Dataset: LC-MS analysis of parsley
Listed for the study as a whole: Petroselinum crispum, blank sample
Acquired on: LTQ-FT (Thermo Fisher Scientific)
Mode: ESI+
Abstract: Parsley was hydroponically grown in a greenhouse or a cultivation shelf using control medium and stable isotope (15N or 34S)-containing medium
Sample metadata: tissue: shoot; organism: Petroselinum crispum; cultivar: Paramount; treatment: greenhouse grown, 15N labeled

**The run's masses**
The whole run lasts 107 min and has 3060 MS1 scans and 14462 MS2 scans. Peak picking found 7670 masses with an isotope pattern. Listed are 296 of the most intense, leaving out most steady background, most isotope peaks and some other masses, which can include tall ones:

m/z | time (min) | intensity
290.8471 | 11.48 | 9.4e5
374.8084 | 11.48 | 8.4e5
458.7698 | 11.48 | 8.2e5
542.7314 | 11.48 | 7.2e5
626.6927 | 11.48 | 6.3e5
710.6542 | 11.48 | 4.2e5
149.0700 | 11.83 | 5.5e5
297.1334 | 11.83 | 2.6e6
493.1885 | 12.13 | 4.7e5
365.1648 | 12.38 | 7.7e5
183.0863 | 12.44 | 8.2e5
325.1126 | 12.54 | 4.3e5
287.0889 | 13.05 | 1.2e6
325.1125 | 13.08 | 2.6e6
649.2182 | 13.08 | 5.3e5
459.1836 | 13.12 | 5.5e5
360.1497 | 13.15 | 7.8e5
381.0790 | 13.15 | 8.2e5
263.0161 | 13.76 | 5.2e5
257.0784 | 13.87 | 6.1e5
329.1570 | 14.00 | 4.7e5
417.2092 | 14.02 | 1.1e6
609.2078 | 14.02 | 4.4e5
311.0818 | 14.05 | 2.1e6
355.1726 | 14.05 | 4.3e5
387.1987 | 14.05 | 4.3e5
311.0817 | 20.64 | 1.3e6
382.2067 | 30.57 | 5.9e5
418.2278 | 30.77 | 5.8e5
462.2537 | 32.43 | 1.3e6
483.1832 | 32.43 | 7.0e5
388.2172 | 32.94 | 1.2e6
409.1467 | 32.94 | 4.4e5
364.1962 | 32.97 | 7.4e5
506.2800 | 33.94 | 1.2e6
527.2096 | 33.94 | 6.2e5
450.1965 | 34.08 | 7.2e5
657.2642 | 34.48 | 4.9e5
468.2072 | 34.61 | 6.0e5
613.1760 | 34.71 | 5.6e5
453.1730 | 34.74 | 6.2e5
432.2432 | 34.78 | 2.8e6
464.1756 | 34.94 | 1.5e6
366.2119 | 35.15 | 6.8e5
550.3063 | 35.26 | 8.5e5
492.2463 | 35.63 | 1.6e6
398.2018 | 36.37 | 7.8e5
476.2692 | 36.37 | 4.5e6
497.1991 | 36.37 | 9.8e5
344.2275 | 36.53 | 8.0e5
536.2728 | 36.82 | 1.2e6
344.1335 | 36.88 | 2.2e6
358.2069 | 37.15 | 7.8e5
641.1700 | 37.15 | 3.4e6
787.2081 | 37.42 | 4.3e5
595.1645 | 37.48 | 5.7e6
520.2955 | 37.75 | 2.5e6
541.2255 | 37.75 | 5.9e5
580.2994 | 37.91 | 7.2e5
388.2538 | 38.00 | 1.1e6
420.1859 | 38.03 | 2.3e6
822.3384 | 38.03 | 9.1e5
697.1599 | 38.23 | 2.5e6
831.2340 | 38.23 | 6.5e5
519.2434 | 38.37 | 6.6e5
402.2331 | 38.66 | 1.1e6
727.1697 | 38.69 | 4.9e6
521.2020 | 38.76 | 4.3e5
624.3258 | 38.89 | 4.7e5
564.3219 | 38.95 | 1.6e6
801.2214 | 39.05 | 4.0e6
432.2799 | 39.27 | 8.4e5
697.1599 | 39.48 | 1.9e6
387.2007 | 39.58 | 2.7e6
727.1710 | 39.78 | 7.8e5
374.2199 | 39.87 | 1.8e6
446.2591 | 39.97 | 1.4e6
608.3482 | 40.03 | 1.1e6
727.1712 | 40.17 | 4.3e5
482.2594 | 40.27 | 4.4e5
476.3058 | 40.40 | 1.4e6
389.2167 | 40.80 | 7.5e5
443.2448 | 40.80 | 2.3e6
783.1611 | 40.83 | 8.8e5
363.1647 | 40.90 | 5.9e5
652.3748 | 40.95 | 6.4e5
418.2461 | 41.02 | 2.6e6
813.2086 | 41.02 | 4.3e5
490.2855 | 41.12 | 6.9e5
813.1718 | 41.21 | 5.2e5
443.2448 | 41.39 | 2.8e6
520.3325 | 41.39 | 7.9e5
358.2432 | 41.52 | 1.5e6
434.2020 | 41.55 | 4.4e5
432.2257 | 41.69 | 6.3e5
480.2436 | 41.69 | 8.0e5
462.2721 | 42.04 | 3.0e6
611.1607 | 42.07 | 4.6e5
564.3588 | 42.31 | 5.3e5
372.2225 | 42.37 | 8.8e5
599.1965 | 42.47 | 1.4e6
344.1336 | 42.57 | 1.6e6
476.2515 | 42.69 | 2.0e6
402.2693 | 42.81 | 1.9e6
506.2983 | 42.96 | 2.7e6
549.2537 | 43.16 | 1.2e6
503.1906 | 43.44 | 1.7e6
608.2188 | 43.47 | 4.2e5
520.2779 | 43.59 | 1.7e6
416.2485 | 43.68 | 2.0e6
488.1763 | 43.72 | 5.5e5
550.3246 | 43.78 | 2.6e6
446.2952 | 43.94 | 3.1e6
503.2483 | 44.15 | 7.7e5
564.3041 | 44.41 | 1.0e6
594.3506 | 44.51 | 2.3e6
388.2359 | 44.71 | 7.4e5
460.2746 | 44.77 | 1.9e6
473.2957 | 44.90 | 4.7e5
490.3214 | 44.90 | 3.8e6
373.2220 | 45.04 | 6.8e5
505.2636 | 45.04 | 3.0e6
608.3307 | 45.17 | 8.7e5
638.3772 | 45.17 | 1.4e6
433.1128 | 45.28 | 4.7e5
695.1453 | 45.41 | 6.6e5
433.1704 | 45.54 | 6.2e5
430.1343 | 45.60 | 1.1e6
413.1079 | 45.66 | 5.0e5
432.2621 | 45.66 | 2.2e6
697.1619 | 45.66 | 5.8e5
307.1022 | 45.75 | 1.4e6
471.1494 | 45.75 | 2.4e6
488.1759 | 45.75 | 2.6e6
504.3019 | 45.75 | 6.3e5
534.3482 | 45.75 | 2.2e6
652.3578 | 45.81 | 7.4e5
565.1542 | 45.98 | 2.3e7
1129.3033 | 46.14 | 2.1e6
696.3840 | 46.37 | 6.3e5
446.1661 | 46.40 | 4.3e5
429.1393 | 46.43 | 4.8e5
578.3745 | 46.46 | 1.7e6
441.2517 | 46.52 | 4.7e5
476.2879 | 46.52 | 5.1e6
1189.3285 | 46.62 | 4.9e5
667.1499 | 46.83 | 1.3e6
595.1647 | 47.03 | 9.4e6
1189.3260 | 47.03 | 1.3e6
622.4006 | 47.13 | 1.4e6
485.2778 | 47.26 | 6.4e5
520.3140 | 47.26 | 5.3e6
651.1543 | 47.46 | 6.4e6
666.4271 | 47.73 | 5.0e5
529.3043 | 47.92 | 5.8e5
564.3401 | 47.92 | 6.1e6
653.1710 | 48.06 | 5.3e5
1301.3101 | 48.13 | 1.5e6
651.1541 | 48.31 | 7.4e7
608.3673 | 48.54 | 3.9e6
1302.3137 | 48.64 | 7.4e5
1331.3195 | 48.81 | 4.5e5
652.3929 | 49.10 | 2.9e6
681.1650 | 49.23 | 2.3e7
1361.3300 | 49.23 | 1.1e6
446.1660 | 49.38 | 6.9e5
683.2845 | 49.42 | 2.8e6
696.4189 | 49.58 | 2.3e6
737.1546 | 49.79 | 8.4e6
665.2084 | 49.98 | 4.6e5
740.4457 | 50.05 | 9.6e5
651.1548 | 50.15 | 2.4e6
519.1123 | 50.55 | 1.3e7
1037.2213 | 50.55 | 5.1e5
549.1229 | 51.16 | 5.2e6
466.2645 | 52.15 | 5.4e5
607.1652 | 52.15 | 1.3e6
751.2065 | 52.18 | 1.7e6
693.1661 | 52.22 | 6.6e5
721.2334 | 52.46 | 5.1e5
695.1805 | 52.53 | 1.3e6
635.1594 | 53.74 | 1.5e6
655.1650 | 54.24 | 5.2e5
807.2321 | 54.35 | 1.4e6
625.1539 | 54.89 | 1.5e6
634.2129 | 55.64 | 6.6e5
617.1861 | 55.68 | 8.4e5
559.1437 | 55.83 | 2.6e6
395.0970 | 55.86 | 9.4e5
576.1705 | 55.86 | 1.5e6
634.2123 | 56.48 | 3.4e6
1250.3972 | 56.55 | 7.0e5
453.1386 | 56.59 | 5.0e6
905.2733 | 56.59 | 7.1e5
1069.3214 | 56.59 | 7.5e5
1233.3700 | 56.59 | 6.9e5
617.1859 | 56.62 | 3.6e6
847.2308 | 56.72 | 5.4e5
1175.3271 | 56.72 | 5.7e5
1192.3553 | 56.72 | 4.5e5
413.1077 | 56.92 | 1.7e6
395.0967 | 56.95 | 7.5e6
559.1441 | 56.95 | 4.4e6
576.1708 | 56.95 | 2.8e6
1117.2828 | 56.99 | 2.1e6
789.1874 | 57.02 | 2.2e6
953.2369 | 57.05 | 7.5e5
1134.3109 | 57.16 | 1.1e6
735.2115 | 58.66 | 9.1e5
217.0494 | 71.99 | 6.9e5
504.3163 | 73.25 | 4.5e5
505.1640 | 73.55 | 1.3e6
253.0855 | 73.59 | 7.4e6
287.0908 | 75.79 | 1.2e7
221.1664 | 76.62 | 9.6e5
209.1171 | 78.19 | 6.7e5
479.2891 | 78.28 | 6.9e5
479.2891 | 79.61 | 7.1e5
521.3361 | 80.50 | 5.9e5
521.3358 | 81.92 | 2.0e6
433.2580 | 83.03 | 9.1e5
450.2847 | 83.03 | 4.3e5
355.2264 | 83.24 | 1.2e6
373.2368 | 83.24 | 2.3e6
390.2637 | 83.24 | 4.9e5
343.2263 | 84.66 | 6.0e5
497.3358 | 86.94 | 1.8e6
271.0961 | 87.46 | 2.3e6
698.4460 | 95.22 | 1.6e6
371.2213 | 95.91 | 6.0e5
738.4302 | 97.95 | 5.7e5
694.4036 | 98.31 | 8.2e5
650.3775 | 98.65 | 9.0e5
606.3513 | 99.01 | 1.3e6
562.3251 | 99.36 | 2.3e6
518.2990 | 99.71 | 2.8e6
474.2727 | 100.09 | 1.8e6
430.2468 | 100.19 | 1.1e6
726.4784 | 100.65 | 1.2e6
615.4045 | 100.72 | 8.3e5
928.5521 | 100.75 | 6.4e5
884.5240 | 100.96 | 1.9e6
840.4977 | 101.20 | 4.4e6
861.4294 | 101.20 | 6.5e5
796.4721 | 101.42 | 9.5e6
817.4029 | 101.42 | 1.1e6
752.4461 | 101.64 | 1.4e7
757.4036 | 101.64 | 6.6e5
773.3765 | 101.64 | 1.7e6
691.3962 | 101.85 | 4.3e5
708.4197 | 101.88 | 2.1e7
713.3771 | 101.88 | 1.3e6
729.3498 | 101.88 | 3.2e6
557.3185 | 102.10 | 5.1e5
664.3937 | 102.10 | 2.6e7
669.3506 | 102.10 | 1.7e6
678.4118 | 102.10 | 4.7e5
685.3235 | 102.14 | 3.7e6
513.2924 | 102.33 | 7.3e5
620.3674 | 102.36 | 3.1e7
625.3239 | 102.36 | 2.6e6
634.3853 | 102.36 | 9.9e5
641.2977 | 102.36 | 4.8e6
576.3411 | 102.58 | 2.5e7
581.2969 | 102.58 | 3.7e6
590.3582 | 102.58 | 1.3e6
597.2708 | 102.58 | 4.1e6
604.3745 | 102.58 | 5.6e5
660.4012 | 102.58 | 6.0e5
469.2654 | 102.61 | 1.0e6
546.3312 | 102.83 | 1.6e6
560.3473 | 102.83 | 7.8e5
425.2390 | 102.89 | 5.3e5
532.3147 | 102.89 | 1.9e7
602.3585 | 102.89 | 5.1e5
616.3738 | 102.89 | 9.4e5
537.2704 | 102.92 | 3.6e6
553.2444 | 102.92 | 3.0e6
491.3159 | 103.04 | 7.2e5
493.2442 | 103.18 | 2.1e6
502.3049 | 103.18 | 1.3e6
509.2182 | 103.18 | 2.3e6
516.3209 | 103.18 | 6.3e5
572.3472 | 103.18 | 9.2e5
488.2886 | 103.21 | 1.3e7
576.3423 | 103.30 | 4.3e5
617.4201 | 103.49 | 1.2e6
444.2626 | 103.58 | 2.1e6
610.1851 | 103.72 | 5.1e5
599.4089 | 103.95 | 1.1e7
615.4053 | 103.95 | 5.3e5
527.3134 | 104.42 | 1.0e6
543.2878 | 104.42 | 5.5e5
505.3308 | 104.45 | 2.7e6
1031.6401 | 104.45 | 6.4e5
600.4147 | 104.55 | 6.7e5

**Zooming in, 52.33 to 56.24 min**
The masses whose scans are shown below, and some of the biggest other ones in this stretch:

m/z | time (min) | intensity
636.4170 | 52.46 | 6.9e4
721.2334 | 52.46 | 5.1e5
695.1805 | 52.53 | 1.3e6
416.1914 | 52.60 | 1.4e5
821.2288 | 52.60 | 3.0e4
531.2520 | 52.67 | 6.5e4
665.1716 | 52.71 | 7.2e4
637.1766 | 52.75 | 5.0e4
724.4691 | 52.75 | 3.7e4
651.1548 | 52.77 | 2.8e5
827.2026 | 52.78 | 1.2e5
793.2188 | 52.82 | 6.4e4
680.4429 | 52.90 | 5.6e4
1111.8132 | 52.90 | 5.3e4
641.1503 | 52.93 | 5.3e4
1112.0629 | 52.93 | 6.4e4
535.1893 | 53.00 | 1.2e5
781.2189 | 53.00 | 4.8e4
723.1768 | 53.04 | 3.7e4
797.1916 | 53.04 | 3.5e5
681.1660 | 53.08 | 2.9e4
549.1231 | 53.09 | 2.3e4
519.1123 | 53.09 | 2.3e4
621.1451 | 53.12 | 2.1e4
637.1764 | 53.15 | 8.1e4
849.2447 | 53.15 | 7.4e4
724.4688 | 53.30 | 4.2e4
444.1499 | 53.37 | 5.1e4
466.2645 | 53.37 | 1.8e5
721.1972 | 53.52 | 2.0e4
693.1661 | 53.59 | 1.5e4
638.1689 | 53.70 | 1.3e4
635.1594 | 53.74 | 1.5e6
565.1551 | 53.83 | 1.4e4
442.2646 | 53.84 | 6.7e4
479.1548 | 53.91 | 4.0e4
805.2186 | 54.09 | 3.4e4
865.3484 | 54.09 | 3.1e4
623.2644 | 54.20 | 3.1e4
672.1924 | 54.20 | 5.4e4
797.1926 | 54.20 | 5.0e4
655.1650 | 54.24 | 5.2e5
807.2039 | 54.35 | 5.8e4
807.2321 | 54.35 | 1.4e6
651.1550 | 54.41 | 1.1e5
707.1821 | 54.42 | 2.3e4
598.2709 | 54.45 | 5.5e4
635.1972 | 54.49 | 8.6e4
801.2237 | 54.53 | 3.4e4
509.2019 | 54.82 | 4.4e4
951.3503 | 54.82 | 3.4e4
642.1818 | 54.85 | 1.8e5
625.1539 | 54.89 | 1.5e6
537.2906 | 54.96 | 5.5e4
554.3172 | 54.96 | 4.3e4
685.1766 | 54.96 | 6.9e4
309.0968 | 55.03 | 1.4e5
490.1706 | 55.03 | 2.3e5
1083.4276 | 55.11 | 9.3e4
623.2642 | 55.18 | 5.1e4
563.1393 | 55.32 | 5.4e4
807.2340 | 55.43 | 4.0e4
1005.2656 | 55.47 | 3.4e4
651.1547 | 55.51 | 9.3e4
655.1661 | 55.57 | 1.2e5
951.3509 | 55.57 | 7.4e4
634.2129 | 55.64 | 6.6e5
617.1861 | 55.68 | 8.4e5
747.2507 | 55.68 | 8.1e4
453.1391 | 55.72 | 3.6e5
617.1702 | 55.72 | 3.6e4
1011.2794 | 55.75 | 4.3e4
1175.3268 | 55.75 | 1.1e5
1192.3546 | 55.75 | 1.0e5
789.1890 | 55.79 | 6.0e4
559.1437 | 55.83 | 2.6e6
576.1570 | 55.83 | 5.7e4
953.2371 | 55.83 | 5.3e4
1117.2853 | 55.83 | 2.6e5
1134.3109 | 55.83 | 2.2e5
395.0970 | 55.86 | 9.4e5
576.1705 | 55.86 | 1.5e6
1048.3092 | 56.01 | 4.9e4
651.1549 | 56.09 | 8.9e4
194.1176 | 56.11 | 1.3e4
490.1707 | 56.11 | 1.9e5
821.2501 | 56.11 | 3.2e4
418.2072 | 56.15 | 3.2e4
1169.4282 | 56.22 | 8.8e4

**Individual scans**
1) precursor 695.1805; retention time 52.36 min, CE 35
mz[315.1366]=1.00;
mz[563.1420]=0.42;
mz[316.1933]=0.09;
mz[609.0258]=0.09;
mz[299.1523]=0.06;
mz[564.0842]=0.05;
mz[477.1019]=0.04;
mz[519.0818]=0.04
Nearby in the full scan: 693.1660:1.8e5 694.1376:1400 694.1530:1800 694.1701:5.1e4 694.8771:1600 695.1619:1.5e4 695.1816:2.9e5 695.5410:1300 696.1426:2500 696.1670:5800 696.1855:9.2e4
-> Ranked ion formulas (unconfirmed): C25H36N4O17P+, score 0.09. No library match.

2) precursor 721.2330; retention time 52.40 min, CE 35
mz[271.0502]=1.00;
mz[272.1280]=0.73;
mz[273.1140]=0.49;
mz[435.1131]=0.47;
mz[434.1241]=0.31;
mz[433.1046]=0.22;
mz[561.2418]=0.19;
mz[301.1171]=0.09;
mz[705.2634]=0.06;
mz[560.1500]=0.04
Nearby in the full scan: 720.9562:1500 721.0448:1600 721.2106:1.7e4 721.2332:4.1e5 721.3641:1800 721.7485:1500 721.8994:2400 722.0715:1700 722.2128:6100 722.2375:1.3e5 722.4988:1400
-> Ranked ion formulas (unconfirmed): C42H36F3N2O4S+, score 0.10. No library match.

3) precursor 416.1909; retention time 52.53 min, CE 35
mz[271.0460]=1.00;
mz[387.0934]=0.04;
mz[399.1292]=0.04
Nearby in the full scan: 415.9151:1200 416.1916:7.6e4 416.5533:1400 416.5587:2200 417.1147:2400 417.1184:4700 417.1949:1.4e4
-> Ranked ion formulas (unconfirmed): C19H30NO9+, score 0.44. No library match.

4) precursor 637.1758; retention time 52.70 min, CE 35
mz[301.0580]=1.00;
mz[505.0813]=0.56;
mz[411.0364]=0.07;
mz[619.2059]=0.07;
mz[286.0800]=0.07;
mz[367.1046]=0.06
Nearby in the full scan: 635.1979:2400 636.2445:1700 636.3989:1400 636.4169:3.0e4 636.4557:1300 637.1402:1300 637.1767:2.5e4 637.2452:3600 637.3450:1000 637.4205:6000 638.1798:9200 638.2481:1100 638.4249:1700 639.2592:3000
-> Tentative composition C29H33O16+. A better scan would help confirm this. The spectrum may be mixed.

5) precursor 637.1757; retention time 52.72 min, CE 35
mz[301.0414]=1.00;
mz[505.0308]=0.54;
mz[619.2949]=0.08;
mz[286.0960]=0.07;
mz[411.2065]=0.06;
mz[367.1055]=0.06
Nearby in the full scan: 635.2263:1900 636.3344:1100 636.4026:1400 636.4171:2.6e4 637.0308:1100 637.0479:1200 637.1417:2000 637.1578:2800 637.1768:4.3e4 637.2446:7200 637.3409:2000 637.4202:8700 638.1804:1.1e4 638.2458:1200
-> Tentative composition C29H33O16+. A better scan would help confirm this. The spectrum may be mixed.
Peak assignments: m/z 301.0414 C8H13O12+
Chance of each structure for C29H32O16 [M+H]+: COc1ccc(-c2cc(=O)c3c(O)cc(OC4OC(COC(C)=O)C(O)C(O)C4OC4OCC(O)(CO)C4O)cc3o2)cc1O 11% | COc1cc(-c2cc(=O)c3c(O)cc(OC4OC(COC(C)=O)C(O)C(O)C4OC4OCC(O)(CO)C4O)cc3o2)ccc1O 9% | COc1ccc(-c2cc(=O)c3c(OC4OCC(O)(CO)C4O)cc(OC4OC(COC(C)=O)C(O)C(O)C4O)cc3o2)cc1O 4% | none of these 76%

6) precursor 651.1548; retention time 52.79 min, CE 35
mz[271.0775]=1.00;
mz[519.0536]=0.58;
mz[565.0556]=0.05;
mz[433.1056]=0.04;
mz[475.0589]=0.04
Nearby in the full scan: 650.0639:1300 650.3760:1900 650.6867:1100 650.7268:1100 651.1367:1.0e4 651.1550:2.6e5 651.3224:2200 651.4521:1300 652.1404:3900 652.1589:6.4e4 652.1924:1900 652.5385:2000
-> Ranked ion formulas (unconfirmed): C23H32N4O16P+, score 0.16. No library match.

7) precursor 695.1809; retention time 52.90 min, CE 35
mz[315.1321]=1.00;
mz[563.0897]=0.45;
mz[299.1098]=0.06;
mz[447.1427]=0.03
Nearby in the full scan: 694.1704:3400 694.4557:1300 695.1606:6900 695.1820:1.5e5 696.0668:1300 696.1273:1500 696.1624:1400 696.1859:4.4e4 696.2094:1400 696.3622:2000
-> Ranked ion formulas (unconfirmed): C25H36N4O17P+, score 0.16. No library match.

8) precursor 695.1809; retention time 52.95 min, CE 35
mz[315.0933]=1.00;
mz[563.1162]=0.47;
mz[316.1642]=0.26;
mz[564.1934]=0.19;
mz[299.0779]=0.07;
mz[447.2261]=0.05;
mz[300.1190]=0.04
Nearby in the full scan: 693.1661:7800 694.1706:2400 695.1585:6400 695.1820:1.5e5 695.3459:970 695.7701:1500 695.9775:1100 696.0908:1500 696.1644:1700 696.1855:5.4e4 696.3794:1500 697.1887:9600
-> Ranked ion formulas (unconfirmed): C25H36N4O17P+, score 0.10. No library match.

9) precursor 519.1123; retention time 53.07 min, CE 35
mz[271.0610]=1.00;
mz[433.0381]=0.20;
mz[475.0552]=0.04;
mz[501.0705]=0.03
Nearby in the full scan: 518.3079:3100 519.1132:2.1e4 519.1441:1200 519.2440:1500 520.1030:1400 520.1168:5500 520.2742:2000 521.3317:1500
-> Tentative composition C24H23O13+.
Peak assignments: m/z 271.0610 C15H11O5+
Chance of each structure: Malonylgenistin, O=C(O)CC(=O)OCC1OC(Oc2cc(O)c3c(=O)c(-c4ccc(O)cc4)coc3c2)C(O)C(O)C1O as [M+H]+ 10% | Pelargonidin 3-O-(6-O-malonyl-glucoside), O=C(O)CC(=O)OCC1OC(Oc2cc3c(O)cc(O)cc3[o+]c2-c2ccc(O)cc2)C(O)C(O)C1O as [M]+ 7% | O=C(O)CC(=O)OCC1OC(Oc2cc(O)c3c(=O)cc(-c4ccc(O)cc4)oc3c2)C(O)C(O)C1O as [M+H]+ 7% | none of these 76%

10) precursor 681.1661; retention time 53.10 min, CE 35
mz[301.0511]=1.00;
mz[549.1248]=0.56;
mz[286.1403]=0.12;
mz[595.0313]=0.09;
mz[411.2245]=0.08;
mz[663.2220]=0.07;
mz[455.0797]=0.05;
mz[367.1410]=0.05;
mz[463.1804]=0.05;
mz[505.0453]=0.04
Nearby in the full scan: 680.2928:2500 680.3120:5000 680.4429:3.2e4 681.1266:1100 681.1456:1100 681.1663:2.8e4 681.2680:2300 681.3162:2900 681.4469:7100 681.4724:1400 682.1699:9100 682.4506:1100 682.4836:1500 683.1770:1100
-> Tentative composition C30H33O18+. The spectrum may be mixed.

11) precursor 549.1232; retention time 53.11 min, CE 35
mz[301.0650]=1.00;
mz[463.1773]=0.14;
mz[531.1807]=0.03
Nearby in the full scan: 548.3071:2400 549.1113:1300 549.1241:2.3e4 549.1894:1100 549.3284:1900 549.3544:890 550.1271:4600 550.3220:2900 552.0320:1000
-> Ranked ion formulas (unconfirmed): C17H31N2O14P2+, score 0.22. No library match.

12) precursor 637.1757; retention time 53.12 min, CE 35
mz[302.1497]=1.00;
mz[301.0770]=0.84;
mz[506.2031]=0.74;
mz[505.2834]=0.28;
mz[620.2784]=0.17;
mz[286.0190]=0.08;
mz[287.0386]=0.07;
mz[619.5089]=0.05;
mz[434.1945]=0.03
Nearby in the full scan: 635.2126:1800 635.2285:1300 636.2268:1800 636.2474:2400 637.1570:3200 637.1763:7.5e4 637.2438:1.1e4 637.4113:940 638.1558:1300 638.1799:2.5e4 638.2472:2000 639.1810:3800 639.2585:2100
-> Tentative composition C29H33O16+.

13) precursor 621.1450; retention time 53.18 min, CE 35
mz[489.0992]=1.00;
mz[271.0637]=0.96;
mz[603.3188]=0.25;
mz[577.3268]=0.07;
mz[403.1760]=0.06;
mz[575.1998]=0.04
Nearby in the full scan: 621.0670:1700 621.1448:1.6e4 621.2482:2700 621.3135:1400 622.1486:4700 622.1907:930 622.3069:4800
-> Ranked ion formulas (unconfirmed): C20H35N2O16P2+, score 0.27. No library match.

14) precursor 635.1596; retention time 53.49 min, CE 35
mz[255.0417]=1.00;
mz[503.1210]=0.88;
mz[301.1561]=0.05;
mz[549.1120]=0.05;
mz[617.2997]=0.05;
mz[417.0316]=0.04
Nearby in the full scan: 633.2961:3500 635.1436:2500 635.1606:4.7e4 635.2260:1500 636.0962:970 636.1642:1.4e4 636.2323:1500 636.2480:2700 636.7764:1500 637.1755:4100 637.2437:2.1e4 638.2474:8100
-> Ranked ion formulas (unconfirmed): C23H32N4O15P+, score 0.09. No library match.

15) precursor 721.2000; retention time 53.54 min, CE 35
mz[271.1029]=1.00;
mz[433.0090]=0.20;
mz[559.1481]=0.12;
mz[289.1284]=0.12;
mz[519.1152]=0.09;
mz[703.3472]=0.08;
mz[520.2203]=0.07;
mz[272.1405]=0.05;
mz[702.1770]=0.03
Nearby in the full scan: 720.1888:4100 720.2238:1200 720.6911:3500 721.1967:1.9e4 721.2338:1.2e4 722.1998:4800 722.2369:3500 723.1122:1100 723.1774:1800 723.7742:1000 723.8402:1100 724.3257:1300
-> Losses from the precursor: C6H10O5 to 559.1481. Ranked ion formulas (unconfirmed): C33H37O18+, score 0.23. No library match.

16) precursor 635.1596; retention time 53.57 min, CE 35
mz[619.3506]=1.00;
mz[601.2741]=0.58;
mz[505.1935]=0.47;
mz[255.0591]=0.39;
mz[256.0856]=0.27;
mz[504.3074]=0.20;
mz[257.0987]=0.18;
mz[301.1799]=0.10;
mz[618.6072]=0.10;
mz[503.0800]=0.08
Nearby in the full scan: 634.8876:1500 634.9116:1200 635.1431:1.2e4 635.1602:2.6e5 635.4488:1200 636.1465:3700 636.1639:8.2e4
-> Tentative composition C27H32NaO16+. A better scan would help confirm this. Much of the strong signal is not assigned to this ion.

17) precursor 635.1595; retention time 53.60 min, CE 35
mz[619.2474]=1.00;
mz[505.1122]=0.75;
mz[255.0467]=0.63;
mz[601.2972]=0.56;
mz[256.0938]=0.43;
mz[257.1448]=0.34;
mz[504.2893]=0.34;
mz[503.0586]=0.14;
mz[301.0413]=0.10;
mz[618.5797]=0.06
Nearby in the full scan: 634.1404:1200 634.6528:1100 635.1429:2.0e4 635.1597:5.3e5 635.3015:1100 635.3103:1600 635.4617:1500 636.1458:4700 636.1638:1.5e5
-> Tentative composition C27H32NaO16+. A better scan would help confirm this. Much of the strong signal is not assigned to this ion.

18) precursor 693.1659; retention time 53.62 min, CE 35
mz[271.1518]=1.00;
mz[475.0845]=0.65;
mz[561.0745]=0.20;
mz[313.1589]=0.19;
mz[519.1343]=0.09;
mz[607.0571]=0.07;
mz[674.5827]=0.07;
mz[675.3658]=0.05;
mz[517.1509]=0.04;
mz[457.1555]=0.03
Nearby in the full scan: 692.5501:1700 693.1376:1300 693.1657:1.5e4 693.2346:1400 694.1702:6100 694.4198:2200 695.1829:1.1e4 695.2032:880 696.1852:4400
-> Ranked ion formulas (unconfirmed): C29H34NaO18+, score 0.08. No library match.

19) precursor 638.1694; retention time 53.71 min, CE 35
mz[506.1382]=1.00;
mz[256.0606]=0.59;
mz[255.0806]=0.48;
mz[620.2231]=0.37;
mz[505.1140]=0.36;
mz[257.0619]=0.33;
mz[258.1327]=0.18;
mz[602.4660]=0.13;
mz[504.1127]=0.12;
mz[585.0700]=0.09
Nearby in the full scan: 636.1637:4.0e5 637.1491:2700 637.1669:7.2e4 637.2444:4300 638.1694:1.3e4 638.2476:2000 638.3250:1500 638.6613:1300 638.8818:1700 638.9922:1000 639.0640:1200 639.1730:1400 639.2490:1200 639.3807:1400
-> No formula scored well. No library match.

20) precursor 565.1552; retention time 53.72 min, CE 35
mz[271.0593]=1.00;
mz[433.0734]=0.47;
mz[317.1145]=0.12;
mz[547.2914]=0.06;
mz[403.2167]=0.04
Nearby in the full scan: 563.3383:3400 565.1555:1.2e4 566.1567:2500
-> Tentative composition C26H29O14+.
Peak assignments: m/z 271.0593 C15H11O5+

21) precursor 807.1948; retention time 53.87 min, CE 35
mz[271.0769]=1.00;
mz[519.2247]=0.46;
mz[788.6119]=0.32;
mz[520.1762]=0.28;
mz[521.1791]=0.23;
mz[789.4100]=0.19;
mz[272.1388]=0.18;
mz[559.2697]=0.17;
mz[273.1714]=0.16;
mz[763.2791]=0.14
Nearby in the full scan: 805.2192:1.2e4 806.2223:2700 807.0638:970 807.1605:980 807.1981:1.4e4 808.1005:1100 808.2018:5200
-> Tentative composition C34H40NaO21+.

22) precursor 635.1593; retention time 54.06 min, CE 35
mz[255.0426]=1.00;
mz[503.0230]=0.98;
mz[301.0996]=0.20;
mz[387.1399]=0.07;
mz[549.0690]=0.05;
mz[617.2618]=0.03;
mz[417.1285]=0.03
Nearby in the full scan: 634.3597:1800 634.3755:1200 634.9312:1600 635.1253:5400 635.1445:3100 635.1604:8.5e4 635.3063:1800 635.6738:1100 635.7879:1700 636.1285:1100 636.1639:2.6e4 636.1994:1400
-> Ranked ion formulas (unconfirmed): C23H32N4O15P+, score 0.17. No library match.

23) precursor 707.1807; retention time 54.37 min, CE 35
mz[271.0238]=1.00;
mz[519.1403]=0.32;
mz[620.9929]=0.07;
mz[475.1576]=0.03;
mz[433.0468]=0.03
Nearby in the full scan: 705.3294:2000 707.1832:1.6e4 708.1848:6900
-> Ranked ion formulas (unconfirmed): C40H30F3N2O5S+, score 0.17. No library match.

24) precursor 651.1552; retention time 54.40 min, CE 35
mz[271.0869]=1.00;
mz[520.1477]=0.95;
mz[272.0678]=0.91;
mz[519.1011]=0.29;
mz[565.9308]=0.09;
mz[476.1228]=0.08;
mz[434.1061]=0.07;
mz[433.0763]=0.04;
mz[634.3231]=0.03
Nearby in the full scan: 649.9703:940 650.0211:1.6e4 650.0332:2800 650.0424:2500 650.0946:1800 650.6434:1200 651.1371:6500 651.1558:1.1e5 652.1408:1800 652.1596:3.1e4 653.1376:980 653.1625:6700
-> Ion formula C29H31O17+; adduct and structure open. A better scan would help confirm this. Much of the strong signal is not assigned to this ion.

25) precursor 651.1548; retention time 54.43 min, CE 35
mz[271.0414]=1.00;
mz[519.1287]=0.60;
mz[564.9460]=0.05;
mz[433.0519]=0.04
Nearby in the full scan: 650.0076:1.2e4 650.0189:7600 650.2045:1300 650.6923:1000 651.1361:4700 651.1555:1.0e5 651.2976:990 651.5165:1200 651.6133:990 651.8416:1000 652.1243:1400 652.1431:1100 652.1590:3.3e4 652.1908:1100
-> Ion formula C29H31O17+; adduct and structure open. A better scan would help confirm this.

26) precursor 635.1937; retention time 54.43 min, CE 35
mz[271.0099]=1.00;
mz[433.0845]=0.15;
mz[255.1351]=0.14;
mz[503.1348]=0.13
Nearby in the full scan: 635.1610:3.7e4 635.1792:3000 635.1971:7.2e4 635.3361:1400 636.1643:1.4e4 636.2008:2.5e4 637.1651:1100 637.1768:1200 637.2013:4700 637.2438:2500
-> Tentative composition C28H36NaO15+. A better scan would help confirm this.

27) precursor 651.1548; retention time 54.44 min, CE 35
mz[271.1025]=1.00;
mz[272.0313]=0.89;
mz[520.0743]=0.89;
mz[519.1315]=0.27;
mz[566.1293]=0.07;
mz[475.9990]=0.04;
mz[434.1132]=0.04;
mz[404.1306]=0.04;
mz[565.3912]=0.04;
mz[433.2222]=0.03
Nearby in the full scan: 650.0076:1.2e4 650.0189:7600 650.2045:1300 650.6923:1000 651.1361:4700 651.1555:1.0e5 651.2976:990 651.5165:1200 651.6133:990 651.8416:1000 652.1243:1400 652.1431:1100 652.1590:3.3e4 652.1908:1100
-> Ion formula C29H31O17+; adduct and structure open. A better scan would help confirm this.
Peak assignments: m/z 271.1025 C9H19O9+ | m/z 272.0313 C14H8O6+•

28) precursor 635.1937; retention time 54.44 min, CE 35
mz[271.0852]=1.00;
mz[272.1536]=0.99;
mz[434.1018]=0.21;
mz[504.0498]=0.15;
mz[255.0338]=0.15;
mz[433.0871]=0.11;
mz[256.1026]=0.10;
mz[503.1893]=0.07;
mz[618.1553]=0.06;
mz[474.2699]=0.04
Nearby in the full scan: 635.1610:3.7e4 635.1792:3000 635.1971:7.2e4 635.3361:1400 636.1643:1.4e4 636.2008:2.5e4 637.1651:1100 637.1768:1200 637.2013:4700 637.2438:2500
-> Tentative composition C28H36NaO15+. A better scan would help confirm this.
Peak assignments: m/z 255.0338 C7H11O10+ | m/z 434.1018 C15H23NaO13+•

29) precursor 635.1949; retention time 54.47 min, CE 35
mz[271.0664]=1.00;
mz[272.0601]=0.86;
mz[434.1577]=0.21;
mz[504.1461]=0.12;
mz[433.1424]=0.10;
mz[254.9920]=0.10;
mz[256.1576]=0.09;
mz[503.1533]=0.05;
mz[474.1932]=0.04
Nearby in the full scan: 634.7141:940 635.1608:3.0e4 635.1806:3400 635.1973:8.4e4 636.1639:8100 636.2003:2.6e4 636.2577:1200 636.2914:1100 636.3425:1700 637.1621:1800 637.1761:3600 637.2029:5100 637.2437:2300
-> Tentative composition C28H36NaO15+. A better scan would help confirm this.
Peak assignments: m/z 271.0664 C8H15O10+ | m/z 434.1577 C22H26O9+• | m/z 503.1533 C23H28NaO11+

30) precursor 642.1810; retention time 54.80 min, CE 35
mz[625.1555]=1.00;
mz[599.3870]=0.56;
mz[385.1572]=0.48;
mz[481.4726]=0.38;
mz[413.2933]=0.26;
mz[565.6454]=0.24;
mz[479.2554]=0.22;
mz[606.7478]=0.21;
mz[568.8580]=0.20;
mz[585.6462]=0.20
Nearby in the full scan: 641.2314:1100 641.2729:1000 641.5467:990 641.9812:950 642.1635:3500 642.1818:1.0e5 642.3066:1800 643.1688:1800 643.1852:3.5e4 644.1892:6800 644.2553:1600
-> Tentative composition C31H32NO14+. Much of the strong signal is not assigned to this ion.

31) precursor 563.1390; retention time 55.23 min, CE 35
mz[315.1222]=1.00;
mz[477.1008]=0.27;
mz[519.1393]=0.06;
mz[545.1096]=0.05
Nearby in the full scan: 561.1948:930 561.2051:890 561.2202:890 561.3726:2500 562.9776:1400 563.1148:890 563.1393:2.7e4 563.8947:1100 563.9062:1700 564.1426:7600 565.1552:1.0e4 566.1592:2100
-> Tentative composition C26H27O14+.
Peak assignments: m/z 315.1222 C18H19O5+ | m/z 477.1008 C22H21O12+ loss of C4H6O2

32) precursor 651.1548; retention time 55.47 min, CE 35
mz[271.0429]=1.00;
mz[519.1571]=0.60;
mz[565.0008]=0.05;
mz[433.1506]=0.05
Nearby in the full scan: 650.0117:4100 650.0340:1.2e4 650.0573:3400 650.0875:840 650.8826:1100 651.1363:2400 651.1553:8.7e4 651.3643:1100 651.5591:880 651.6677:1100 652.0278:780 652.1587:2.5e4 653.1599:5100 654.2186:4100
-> Ranked ion formulas (unconfirmed): C23H32N4O16P+, score 0.09. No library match.

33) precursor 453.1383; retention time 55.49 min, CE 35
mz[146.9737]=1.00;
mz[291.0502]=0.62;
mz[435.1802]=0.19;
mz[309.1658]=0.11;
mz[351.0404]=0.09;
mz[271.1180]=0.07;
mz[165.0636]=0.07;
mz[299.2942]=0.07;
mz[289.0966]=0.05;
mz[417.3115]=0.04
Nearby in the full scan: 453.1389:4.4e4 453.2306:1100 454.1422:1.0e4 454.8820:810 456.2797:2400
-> Ranked ion formulas (unconfirmed): C15H26N4O10P+, score 0.14. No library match.

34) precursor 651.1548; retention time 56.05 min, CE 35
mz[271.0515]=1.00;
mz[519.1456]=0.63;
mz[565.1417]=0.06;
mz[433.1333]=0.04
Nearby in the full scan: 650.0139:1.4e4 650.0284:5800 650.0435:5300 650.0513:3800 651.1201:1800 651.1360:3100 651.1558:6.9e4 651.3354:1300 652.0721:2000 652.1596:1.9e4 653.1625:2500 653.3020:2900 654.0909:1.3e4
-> Ion formula C29H31O17+; adduct and structure open. A better scan would help confirm this. Much of the strong signal is not assigned to this ion.

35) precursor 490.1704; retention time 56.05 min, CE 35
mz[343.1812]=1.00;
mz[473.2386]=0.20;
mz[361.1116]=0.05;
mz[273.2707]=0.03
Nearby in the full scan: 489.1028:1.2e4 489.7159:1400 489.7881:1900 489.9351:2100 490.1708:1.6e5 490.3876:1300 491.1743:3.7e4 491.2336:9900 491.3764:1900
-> Ranked ion formulas (unconfirmed): C16H34N3O10P2+, score 0.37. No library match.

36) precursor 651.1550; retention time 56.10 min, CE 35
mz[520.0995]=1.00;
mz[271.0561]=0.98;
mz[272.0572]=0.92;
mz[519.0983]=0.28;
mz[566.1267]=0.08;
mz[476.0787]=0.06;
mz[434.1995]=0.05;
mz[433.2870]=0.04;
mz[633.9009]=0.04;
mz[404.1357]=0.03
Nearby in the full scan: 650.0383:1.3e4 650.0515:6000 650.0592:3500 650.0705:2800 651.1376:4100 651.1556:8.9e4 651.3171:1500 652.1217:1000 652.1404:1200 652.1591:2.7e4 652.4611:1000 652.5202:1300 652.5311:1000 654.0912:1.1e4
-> Ion formula C29H31O17+; adduct and structure open. A better scan would help confirm this.

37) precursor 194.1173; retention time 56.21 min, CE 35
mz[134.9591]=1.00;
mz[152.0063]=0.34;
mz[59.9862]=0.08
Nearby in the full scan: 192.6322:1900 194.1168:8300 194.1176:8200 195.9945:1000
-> Tentative composition C11H16NO2+. Much of the strong signal is not assigned to this ion.

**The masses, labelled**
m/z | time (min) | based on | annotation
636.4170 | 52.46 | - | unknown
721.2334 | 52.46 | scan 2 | unknown
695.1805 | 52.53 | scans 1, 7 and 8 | unknown
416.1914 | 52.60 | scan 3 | unknown
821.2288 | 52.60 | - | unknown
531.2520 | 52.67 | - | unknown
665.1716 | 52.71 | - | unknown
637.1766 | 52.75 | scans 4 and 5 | tentatively C29H33O16+ (the spectrum may be mixed)
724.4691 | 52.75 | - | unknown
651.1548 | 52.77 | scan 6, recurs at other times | unknown (perhaps background, or a peak's tail)
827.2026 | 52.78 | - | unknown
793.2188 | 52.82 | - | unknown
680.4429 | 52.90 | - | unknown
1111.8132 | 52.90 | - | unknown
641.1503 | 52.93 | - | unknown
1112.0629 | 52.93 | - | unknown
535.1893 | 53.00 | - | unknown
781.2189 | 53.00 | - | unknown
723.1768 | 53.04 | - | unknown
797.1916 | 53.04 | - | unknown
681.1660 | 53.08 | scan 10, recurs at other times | tentatively C30H33O18+ (the spectrum may be mixed) (perhaps background, or a peak's tail)
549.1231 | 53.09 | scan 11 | unknown
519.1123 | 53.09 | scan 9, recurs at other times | tentatively C24H23O13+ (perhaps background, or a peak's tail)
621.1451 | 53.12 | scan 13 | unknown
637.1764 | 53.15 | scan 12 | tentatively C29H33O16+
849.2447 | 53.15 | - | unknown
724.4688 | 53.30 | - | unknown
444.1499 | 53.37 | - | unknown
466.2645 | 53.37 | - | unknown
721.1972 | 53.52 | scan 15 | unknown
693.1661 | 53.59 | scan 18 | unknown
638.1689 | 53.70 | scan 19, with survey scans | probably an isotope peak of 635.1594
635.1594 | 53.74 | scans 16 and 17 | tentatively C27H32NaO16+ (the spectrum may be mixed)
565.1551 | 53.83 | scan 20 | tentatively C26H29O14+
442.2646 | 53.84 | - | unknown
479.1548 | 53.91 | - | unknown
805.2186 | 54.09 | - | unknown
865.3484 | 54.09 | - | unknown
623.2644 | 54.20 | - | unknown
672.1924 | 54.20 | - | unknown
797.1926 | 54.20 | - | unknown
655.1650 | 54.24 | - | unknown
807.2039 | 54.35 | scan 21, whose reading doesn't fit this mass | unknown
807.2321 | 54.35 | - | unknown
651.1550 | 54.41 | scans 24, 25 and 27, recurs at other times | probably C29H31O17+ (the spectrum may be mixed) (perhaps background, or a peak's tail)
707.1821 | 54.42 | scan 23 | unknown
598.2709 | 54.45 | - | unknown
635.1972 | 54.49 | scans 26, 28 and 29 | tentatively C28H36NaO15+
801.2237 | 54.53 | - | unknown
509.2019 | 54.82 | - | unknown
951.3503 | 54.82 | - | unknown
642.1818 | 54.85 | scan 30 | tentatively C31H32NO14+ (the spectrum may be mixed)
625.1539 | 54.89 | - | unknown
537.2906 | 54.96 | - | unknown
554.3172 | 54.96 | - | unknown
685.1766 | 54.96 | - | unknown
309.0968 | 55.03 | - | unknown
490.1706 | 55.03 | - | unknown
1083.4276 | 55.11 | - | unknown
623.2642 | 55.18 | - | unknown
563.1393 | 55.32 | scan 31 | tentatively C26H27O14+
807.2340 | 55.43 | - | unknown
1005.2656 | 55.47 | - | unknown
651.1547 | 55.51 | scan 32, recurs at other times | unknown (perhaps background, or a peak's tail)
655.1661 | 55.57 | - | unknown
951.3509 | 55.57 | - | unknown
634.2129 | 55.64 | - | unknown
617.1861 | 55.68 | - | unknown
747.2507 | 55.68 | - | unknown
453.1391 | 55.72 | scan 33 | unknown
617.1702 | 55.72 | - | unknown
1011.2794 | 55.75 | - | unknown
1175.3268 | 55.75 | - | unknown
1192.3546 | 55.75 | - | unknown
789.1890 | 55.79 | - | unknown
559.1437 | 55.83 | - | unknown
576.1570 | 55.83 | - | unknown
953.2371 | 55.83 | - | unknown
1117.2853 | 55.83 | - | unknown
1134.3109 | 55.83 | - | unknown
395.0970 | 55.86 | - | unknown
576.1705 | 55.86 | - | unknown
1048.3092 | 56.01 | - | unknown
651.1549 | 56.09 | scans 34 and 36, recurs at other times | probably C29H31O17+ (the spectrum may be mixed) (perhaps background, or a peak's tail)
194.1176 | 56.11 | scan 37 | tentatively C11H16NO2+ (the spectrum may be mixed)
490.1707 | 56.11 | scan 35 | unknown
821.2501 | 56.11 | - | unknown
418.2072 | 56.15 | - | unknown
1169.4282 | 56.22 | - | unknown